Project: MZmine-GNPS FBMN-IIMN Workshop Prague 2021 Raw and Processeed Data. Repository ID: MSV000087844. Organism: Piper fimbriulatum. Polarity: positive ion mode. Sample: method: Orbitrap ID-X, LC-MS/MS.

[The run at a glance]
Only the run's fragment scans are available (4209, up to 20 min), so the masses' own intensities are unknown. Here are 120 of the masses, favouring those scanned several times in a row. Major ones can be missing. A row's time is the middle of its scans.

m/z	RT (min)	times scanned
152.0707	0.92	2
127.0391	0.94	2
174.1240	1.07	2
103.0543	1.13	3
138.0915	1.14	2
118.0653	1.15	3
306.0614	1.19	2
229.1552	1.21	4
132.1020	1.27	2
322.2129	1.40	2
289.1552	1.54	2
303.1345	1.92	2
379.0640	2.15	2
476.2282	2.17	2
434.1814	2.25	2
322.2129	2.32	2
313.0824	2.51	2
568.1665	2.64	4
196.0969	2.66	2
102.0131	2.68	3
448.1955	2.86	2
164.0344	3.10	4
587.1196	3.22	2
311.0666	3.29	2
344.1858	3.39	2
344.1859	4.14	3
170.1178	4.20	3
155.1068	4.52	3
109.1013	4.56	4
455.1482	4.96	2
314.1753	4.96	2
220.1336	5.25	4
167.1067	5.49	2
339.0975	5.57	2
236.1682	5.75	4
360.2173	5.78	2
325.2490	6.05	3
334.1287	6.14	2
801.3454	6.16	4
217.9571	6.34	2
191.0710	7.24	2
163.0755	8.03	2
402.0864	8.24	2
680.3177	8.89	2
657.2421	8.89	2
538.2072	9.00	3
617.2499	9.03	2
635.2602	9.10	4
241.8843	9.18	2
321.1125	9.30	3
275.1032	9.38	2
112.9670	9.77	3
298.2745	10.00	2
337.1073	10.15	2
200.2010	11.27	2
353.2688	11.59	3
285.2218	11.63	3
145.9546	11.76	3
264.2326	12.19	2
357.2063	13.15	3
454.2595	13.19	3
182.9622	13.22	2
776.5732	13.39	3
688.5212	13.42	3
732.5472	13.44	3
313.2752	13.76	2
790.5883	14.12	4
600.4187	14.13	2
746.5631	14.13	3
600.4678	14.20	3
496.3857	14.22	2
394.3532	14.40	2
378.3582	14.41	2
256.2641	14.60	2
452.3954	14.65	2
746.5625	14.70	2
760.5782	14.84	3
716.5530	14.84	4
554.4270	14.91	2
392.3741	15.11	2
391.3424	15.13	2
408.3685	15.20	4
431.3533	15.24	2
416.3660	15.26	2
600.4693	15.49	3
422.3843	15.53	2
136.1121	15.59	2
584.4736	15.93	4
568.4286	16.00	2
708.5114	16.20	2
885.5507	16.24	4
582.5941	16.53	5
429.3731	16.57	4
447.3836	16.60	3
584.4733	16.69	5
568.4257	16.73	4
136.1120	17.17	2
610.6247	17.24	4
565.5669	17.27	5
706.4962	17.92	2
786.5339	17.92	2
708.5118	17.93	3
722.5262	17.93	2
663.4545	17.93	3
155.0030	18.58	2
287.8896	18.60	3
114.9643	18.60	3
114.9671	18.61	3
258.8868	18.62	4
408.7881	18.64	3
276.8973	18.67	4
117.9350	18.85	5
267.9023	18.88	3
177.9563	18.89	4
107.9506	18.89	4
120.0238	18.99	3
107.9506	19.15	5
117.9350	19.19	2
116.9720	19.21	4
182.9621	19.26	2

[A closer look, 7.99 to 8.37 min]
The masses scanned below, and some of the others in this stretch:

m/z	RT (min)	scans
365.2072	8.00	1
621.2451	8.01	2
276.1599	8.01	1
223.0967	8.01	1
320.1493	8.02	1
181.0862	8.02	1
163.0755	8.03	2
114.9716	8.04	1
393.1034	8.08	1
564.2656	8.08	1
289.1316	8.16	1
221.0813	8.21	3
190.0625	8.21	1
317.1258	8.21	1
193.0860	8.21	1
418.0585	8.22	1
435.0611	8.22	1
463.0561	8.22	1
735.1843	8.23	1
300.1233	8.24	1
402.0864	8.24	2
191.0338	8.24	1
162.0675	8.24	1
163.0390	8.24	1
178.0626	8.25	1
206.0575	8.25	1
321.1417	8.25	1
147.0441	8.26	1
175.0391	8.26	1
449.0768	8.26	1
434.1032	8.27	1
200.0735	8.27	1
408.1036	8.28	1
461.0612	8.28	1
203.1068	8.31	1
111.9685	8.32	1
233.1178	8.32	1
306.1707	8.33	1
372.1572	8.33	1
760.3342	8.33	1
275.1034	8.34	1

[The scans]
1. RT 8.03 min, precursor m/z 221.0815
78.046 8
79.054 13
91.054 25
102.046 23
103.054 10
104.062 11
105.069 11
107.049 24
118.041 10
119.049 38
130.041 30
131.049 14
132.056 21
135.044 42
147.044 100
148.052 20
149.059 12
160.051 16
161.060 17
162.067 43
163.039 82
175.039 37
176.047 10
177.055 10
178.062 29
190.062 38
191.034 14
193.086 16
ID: Ion formula C12H13O4+; adduct and structure open. Class: Cinnamic acids and derivatives. Possibly formed in the source.
Peak assignments: 79.054 C6H7+; 91.054 C7H7+; 102.046 C8H6+•; 103.054 C8H7+; 104.062 C8H8+•; 105.069 C8H9+; 107.049 C7H7O+; 118.041 C8H6O+•; 119.049 C8H7O+; 130.041 C9H6O+•; 131.049 C9H7O+; 132.056 C9H8O+•; 135.044 C8H7O2+; 147.044 C9H7O2+; 148.052 C9H8O2+•; 149.059 C9H9O2+; 160.051 C10H8O2+•; 161.060 C10H9O2+; 162.067 C10H10O2+•; 163.039 C9H7O3+; 175.039 C10H7O3+; 176.047 C10H8O3+•; 177.055 C10H9O3+; 178.062 C10H10O3+•; 190.062 C11H10O3+•; 191.034 C10H7O4+; 193.086 C11H13O3+

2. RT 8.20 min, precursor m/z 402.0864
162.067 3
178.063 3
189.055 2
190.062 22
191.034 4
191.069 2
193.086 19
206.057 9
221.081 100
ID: Reads as calcium adduct ion (CaC18H20NO7+).

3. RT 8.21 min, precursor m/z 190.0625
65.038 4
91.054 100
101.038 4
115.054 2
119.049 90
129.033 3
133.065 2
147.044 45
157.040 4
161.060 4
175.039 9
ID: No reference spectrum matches. Candidate ion formulas, none certain: C7H13NO3P+, score 0.22. By mass alone: 91.054 C7H7+.

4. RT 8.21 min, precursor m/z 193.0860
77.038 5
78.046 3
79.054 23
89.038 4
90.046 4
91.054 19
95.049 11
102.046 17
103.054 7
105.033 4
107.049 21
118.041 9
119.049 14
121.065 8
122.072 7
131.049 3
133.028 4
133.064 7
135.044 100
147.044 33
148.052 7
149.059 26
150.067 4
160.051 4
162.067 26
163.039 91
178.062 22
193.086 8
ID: Ion formula C11H13O3+; adduct and structure open.
Peak assignments: 77.038 C6H5+; 79.054 C6H7+; 91.054 C7H7+; 95.049 C6H7O+; 102.046 C8H6+•; 103.054 C8H7+; 105.033 C7H5O+; 107.049 C7H7O+; 119.049 C8H7O+; 121.065 C8H9O+; 133.028 C8H5O2+; 133.064 C9H9O+; 135.044 C8H7O2+; 147.044 C9H7O2+; 149.059 C9H9O2+; 162.067 C10H10O2+•; 163.039 C9H7O3+; 178.062 C10H10O3+•; 193.086 precursor

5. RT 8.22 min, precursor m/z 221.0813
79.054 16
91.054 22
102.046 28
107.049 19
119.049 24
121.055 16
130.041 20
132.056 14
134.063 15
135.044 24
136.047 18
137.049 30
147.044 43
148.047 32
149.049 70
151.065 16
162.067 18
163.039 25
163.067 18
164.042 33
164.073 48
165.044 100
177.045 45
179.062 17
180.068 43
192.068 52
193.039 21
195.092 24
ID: Ion formula C12H13O4+; adduct and structure open. This scan alone may not settle the call. Much of the strong signal is not assigned to this ion.

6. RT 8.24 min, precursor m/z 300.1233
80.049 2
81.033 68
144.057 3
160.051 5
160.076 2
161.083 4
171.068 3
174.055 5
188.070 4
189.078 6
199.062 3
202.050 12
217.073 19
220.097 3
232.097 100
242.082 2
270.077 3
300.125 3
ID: C17H18NO4+; most likely C17H17NO4 as [M+H]+. No structure assigned.
Peak assignments: 81.033 C5H5O+; 174.055 C10H8NO2+; 188.070 C11H10NO2+; 202.050 C11H8NO3+; 217.073 C12H11NO3+•; 232.097 C13H14NO3+; 300.125 precursor

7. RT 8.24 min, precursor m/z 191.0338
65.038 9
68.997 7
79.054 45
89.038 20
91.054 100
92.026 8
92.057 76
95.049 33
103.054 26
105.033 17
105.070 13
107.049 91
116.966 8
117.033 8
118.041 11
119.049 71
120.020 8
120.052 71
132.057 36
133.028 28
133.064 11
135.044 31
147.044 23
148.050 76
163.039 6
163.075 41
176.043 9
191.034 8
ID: C10H7O4+; most likely C10H6O4 as [M+H]+. No structure assigned.
Peak assignments: 68.997 C3HO2+; 89.038 C7H5+; 91.054 C7H7+; 103.054 C8H7+; 105.033 C7H5O+; 107.049 C7H7O+; 117.033 C8H5O+; 118.041 C8H6O+•; 119.049 C8H7O+; 133.028 C8H5O2+; 135.044 C8H7O2+; 147.044 C9H7O2+; 163.039 C9H7O3+; 191.034 precursor

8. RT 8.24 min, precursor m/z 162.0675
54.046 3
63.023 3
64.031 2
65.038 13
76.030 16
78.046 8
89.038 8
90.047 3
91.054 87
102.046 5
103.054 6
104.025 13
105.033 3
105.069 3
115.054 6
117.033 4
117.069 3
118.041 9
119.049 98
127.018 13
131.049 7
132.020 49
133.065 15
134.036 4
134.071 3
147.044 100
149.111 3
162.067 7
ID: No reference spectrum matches. No formula scored well. By mass alone: 115.054 C9H7+, 103.054 C8H7+, 91.054 C7H7+, 89.038 C7H5+, 65.038 C5H5+.

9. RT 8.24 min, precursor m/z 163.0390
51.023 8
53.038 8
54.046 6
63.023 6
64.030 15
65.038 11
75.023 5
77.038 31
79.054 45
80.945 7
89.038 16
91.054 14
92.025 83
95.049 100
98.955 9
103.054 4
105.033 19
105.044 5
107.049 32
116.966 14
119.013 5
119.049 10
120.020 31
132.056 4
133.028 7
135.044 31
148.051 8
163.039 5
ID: Ion formula C9H7O3+; adduct and structure open.
Peak assignments: 51.023 C4H3+; 63.023 C5H3+; 64.030 C5H4+•; 65.038 C5H5+; 77.038 C6H5+; 79.054 C6H7+; 89.038 C7H5+; 91.054 C7H7+; 92.025 C6H4O+•; 105.033 C7H5O+; 107.049 C7H7O+; 119.049 C8H7O+; 120.020 C7H4O2+•; 133.028 C8H5O2+; 135.044 C8H7O2+; 163.039 precursor

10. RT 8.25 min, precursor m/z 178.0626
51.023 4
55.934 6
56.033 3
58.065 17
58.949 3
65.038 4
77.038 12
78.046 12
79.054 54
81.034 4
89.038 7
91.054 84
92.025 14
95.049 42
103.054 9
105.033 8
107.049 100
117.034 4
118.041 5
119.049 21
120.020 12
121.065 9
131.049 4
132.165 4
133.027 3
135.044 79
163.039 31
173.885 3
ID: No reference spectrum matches. No formula scored well. By mass alone: 121.065 C8H9O+, 107.049 C7H7O+, 103.054 C8H7+, 95.049 C6H7O+, 89.038 C7H5+, 79.054 C6H7+, 77.038 C6H5+, 58.065 C3H8N+.

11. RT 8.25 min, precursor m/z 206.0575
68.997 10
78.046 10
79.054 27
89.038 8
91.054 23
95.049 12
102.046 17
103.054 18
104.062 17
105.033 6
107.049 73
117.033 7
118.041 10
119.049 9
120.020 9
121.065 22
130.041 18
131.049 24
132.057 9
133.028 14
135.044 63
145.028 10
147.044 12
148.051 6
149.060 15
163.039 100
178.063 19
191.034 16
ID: Reads as calcium adduct ion (CaC5H14N2O4+).

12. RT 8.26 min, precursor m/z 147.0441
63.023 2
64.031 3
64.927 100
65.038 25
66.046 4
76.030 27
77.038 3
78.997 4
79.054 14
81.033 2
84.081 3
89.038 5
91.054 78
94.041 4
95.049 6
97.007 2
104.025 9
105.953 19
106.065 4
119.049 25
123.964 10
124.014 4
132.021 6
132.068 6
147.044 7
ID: Ion formula C9H7O2+; adduct and structure open.
Peak assignments: 65.038 C5H5+; 76.030 C6H4+•; 89.038 C7H5+; 91.054 C7H7+; 119.049 C8H7O+; 147.044 precursor

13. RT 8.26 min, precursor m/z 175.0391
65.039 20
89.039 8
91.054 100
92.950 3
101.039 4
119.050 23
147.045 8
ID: Ion formula C10H7O3+; adduct and structure open. Possibly formed in the source.
Peak assignments: 89.039 C7H5+; 91.054 C7H7+; 119.050 C8H7O+; 147.045 C9H7O2+

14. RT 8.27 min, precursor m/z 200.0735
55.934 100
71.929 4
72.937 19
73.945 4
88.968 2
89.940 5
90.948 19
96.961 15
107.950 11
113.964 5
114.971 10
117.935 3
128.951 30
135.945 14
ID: Reads as iron adduct ion (FeC8H18NO+).

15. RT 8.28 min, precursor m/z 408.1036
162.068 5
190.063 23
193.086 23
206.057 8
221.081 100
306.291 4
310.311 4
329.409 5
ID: C20H23ClNO4S+; most likely C20H22ClNO4S as [M+H]+. No structure assigned. Class: Cinnamic acids and derivatives.
Chance of each structure for C20H22ClNO4S [M+H]+: COc1cc(C=CC(=O)NCCSc2ccc(Cl)cc2)cc(OC)c1OC (in silico) 13%; not listed 87%
Peak assignments: 162.068 C7H13ClNO+; 190.063 C8H13ClNO2+; 193.086 C11H13O3+; 206.057 C8H13ClNO3+

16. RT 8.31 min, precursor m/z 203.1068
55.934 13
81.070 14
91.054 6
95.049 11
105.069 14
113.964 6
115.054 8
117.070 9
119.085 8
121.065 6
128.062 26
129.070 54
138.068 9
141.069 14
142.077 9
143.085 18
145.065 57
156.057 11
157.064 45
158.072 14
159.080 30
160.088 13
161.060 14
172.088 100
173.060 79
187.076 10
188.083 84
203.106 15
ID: Ion formula C13H15O2+; adduct and structure open.
Peak assignments: 81.070 C6H9+; 91.054 C7H7+; 95.049 C6H7O+; 105.069 C8H9+; 115.054 C9H7+; 117.070 C9H9+; 119.085 C9H11+; 121.065 C8H9O+; 128.062 C10H8+•; 129.070 C10H9+; 141.069 C11H9+; 143.085 C11H11+; 145.065 C10H9O+; 156.057 C11H8O+•; 157.064 C11H9O+; 158.072 C11H10O+•; 159.080 C11H11O+; 160.088 C11H12O+•; 161.060 C10H9O2+; 172.088 C12H12O+•; 173.060 C11H9O2+; 187.076 C12H11O2+; 188.083 C12H12O2+•; 203.106 precursor

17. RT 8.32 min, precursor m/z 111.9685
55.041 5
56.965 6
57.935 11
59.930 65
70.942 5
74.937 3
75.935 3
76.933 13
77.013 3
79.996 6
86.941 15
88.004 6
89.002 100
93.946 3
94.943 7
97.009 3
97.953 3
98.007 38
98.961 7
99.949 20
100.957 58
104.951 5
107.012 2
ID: Reads as inorganic or metal-containing ion.

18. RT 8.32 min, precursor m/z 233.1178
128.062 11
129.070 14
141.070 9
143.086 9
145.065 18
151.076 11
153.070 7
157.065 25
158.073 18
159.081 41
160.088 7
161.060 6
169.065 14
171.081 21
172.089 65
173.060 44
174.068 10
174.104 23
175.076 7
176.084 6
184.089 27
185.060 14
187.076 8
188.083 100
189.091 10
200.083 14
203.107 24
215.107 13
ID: C14H17O3+; most likely C14H16O3 as [M+H]+. No structure assigned.
Peak assignments: 128.062 C10H8+•; 129.070 C10H9+; 141.070 C11H9+; 143.086 C11H11+; 145.065 C10H9O+; 151.076 C9H11O2+; 153.070 C12H9+; 157.065 C11H9O+; 158.073 C11H10O+•; 159.081 C11H11O+; 161.060 C10H9O2+; 169.065 C12H9O+; 171.081 C12H11O+; 172.089 C12H12O+•; 173.060 C11H9O2+; 174.104 C12H14O+•; 175.076 C11H11O2+; 184.089 C13H12O+•; 185.060 C12H9O2+; 187.076 C12H11O2+; 188.083 C12H12O2+•; 189.091 C12H13O2+; 200.083 C13H12O2+•; 203.107 C13H15O2+; 215.107 C14H15O2+

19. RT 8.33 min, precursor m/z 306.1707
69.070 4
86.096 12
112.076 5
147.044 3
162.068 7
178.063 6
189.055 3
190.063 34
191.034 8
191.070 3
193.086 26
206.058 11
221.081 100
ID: [M+H]+ of C17H23NO4; best candidate, uncertain: 1-piperidin-1-yl-3-(3,4,5-trimethoxyphenyl)prop-2-en-1-one, COc1cc(C=CC(=O)N2CCCCC2)cc(OC)c1OC. Class: Cinnamic acids and derivatives.
Chance of each structure for C17H23NO4 [M+H]+: 1-piperidin-1-yl-3-(3,4,5-trimethoxyphenyl)prop-2-en-1-one, COc1cc(C=CC(=O)N2CCCCC2)cc(OC)c1OC 67%; not listed 33%
Peak assignments: 69.070 C5H9+; 86.096 C5H12N+; 112.076 C6H10NO+; 190.063 C11H10O3+•; 191.034 C10H7O4+; 193.086 C11H13O3+; 206.058 C11H10O4+•; 221.081 C12H13O4+

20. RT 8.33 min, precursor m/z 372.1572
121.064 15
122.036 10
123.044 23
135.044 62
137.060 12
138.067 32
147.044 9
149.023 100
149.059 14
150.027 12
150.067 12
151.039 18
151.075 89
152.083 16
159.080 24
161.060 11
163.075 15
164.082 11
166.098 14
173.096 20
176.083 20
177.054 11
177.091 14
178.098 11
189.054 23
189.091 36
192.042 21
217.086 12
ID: Reads as calcium adduct ion (CaC15H28N2O6+).

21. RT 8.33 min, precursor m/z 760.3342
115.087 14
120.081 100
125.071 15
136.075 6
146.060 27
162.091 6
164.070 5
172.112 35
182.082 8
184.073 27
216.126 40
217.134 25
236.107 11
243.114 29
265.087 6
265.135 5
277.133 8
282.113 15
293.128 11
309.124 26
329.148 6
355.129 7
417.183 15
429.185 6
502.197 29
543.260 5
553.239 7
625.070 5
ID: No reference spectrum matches. No formula scored well. By mass alone: 172.112 C12H14N+, 136.075 C8H10NO+, 125.071 C6H9N2O+, 120.081 C8H10N+, 115.087 C5H11N2O+.

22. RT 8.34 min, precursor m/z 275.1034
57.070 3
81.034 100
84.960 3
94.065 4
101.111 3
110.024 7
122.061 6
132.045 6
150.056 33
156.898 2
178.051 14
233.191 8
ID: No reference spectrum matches. No formula scored well. By mass alone: 110.024 C5H4NO2+, 81.034 C5H5O+.

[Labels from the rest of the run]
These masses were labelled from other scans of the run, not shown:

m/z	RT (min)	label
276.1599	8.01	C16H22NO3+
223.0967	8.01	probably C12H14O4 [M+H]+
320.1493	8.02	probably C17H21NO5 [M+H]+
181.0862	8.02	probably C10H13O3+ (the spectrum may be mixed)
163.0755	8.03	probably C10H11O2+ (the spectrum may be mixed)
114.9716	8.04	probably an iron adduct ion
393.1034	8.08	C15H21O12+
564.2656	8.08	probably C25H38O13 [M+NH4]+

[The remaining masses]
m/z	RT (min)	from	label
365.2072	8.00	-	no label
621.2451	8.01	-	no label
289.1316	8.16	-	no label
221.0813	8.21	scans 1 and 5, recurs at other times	C12H13O4+ (perhaps background, or a peak's tail)
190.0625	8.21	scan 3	no label
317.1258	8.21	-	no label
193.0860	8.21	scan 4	C11H13O3+
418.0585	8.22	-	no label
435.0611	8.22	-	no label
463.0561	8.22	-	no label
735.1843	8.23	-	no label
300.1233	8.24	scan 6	probably C17H17NO4 [M+H]+
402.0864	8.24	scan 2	probably a calcium adduct ion
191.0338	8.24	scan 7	probably C10H6O4 [M+H]+
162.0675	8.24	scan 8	no label
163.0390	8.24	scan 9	C9H7O3+
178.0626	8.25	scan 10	no label
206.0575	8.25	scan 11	probably a calcium adduct ion
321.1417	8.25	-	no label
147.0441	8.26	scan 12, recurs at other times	C9H7O2+ (perhaps background, or a peak's tail)
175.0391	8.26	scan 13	C10H7O3+
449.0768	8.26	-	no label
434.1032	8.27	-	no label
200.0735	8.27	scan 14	probably an iron adduct ion
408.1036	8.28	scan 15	probably C20H22ClNO4S [M+H]+
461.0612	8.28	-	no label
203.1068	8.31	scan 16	C13H15O2+
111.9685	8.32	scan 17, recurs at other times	probably an inorganic or metal-containing ion (perhaps background, or a peak's tail)
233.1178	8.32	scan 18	probably C14H16O3 [M+H]+
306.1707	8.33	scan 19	tentatively 1-piperidin-1-yl-3-(3,4,5-trimethoxyphenyl)prop-2-en-1-one, C17H23NO4 [M+H]+
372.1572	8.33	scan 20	probably a calcium adduct ion
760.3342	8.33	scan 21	no label
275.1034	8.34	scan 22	no label